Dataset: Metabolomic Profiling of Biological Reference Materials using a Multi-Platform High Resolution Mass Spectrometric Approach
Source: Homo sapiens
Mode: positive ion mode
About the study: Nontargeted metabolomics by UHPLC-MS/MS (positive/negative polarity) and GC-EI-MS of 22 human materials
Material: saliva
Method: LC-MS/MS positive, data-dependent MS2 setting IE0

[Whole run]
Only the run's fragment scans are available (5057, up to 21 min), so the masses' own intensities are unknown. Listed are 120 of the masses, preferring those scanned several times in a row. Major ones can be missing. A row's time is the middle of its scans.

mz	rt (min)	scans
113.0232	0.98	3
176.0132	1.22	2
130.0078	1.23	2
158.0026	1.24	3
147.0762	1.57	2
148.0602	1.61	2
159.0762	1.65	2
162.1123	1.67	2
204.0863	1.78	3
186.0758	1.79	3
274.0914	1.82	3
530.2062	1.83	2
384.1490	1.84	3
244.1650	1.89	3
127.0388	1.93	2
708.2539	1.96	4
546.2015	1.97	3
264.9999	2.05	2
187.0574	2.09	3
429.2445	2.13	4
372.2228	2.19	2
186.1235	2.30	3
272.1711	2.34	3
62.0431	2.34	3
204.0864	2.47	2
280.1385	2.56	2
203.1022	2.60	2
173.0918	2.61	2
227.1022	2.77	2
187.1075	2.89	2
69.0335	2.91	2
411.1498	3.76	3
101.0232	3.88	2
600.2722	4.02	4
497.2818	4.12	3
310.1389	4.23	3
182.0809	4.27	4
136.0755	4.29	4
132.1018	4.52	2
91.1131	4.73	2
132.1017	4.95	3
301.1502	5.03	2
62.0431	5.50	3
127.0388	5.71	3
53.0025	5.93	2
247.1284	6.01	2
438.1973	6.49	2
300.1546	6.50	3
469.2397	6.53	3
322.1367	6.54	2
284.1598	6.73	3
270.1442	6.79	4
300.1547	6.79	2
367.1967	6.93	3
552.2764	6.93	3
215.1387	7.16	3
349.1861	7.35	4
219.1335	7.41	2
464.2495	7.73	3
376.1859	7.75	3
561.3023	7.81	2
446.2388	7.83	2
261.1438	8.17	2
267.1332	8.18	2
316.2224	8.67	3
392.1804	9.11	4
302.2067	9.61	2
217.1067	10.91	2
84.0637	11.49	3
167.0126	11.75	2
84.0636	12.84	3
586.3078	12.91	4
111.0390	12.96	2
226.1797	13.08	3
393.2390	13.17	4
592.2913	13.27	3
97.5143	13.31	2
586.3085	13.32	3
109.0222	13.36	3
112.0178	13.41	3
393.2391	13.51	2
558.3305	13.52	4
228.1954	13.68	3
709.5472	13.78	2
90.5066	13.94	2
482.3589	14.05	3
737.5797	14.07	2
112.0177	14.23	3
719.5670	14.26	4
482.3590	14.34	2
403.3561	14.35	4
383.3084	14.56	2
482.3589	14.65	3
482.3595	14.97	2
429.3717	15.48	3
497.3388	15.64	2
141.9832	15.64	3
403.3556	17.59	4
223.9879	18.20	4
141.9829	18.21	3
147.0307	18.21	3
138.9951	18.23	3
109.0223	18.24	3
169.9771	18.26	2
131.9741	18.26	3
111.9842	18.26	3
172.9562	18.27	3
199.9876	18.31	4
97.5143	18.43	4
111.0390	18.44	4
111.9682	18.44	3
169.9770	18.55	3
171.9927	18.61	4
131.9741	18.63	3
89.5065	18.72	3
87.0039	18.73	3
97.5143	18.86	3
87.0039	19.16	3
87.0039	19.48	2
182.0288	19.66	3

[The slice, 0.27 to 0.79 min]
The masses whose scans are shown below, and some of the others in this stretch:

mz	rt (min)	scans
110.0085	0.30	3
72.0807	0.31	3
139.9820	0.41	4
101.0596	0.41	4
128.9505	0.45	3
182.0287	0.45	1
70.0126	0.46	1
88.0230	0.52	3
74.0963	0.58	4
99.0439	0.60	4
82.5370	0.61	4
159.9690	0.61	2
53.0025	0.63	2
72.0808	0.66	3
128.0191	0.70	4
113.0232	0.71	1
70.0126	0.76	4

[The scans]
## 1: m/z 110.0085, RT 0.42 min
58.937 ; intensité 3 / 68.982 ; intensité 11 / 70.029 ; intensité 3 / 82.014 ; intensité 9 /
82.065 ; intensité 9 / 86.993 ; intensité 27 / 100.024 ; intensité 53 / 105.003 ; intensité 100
Probably not a sample metabolite as such: magnesium adduct ion, MgC3H4NO2+.

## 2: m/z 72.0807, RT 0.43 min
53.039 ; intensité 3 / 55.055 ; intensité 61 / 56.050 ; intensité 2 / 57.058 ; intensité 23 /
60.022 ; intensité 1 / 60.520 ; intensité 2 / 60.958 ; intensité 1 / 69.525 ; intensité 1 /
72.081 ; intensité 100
Mass differences fit NH3 to 55.055. Likely formula C4H9N ([M+H]+, ion C4H10N+).
Chance of each structure:
- Pyrrolidine, C1CCNC1 as [M+H]+, p=0.25
- 1-amino-2-methylpropan-2-ol, CC(C)(O)CN as [M+H-H2O]+, p=0.05
- not listed, p=0.70

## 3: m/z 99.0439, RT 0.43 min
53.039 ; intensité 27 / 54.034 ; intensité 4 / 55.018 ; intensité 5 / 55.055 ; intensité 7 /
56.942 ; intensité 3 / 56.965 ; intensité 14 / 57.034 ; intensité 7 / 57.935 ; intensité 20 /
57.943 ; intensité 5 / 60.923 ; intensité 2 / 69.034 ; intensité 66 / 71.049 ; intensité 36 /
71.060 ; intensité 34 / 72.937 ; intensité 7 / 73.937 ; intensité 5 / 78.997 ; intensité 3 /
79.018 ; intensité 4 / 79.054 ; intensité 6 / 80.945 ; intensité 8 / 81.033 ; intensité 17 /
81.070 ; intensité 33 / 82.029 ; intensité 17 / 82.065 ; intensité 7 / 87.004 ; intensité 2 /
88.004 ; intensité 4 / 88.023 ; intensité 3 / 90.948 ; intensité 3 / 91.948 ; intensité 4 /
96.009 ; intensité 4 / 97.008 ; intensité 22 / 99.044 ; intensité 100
Mass differences fit H2O to 81.033, CO to 71.049, CH2O to 69.034, CH2O2 to 53.039. Composition C5H7O2+; not identified further.

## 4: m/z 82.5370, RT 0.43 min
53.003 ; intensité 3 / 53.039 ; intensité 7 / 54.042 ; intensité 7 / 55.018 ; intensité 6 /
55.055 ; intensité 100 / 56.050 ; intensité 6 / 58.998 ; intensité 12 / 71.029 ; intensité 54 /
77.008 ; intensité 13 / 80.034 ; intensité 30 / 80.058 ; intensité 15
Unknown.

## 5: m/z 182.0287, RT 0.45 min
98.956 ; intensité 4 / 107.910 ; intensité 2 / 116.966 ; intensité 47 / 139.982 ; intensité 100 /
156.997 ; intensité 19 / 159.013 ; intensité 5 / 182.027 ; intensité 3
Reads as inorganic or metal-containing ion.

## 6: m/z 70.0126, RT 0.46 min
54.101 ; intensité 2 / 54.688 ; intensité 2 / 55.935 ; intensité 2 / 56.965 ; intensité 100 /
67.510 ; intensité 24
Reads as inorganic or metal-containing ion.

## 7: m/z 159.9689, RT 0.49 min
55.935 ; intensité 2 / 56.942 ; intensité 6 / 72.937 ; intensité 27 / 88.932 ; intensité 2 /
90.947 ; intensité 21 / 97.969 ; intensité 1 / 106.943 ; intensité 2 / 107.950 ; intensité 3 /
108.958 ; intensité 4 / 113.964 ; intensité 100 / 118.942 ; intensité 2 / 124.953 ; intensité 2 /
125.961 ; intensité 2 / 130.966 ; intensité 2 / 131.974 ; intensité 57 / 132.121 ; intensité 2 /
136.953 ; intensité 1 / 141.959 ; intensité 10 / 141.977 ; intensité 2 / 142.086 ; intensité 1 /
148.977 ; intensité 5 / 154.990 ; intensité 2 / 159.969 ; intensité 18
Reads as inorganic or metal-containing ion.

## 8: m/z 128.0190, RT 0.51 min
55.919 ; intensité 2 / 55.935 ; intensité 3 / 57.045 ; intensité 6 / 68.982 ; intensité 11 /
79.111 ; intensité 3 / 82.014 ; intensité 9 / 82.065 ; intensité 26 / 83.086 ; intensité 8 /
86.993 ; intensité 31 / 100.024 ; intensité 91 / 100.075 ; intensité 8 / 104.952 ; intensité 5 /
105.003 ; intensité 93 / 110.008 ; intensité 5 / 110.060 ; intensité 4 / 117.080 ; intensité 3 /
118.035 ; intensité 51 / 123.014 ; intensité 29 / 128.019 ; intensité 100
Probably not a sample metabolite as such: magnesium adduct ion, MgC3H6NO3+.

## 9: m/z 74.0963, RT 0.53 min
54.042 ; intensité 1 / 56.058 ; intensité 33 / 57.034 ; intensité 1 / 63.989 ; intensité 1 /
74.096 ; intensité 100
Composition C4H12N+; not identified further.

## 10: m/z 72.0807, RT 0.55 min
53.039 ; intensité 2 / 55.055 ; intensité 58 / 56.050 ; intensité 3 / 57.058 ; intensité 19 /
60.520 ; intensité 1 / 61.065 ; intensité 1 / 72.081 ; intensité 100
Mass differences fit NH3 to 55.055. Assigned ions: 56.050 C3H6N+, 55.055 C4H7+. Likely formula C4H9N ([M+H]+, ion C4H10N+).
Chance of each structure:
- Pyrrolidine, C1CCNC1 as [M+H]+, p=0.25
- 1-amino-2-methylpropan-2-ol, CC(C)(O)CN as [M+H-H2O]+, p=0.05
- not listed, p=0.70

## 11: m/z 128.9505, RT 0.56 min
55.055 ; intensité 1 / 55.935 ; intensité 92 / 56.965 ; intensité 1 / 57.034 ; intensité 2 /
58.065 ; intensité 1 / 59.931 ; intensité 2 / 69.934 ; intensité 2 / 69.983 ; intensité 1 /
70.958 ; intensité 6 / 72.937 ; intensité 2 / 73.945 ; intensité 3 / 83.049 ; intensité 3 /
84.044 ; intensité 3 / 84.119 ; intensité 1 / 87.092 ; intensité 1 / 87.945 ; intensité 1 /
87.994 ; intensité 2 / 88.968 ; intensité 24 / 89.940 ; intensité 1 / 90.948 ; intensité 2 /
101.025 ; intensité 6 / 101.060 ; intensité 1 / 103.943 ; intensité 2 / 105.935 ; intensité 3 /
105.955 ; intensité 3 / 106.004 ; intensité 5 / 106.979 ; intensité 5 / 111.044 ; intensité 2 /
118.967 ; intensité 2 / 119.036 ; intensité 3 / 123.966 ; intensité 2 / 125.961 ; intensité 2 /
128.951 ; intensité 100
Reads as inorganic or metal-containing ion.

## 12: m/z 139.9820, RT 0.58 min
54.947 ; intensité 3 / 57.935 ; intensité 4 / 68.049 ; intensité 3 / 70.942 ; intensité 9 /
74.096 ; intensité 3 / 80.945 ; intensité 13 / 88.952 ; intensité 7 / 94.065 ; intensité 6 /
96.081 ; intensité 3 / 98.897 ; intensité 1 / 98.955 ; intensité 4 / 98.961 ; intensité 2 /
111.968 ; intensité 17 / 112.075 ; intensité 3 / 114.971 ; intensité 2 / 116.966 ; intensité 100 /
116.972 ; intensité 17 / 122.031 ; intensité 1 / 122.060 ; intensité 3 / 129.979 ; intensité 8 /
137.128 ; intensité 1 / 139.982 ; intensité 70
Reads as inorganic or metal-containing ion.

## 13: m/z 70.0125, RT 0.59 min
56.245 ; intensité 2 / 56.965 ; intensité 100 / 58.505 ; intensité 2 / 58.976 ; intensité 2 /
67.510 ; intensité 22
Reads as inorganic or metal-containing ion. A better scan would help confirm this.

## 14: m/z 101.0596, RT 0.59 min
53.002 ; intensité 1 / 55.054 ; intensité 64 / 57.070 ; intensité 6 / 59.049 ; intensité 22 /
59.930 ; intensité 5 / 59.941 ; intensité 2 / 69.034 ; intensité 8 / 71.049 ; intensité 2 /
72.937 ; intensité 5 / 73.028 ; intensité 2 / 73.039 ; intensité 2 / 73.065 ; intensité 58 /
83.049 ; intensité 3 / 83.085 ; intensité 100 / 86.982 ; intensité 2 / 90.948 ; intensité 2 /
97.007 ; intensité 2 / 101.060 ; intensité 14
Mass differences fit CO to 73.065, C2H2O to 59.049, CH2O2 to 55.054. Likely formula C5H8O2 ([M+H]+, ion C5H9O2+).
Chance of each structure for C5H8O2 [M+H]+:
- Methyl methacrylate, C=C(C)C(=O)OC, p=0.20
- Tiglic acid, CC=C(C)C(=O)O, p=0.05
- not listed, p=0.75

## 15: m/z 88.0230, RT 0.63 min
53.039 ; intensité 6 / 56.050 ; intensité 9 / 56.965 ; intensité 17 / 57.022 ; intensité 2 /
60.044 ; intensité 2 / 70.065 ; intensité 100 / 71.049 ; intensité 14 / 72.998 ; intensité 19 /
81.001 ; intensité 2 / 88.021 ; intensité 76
Small ions: 56.050 C3H6N+.

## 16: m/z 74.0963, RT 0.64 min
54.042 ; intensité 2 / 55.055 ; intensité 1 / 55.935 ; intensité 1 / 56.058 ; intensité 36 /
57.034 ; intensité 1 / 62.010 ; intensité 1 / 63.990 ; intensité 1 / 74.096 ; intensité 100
Composition C4H12N+; not identified further.

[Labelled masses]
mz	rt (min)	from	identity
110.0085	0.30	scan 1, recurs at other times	probably a magnesium adduct ion (perhaps background, or a peak's tail)
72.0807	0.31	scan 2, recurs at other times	probably C4H9N [M+H]+ (perhaps background, or a peak's tail)
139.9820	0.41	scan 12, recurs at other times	probably an inorganic or metal-containing ion (perhaps background, or a peak's tail)
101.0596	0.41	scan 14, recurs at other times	probably C5H8O2 [M+H]+ (perhaps background, or a peak's tail)
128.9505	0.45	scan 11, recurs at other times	probably an inorganic or metal-containing ion (perhaps background, or a peak's tail)
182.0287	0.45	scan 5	probably an inorganic or metal-containing ion
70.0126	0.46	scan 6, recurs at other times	probably an inorganic or metal-containing ion (perhaps background, or a peak's tail)
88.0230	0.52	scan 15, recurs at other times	unlabelled (perhaps background, or a peak's tail)
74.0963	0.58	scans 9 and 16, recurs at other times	probably C4H12N+ (perhaps background, or a peak's tail)
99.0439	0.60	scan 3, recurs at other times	probably C5H7O2+ (perhaps background, or a peak's tail)
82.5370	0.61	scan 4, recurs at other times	unlabelled (perhaps background, or a peak's tail)
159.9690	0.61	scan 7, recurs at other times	probably an inorganic or metal-containing ion (perhaps background, or a peak's tail)
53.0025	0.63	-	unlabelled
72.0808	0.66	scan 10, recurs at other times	probably C4H9N [M+H]+ (perhaps background, or a peak's tail)
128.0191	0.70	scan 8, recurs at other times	probably a magnesium adduct ion (perhaps background, or a peak's tail)
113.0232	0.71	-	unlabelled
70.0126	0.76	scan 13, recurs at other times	probably an inorganic or metal-containing ion (perhaps background, or a peak's tail)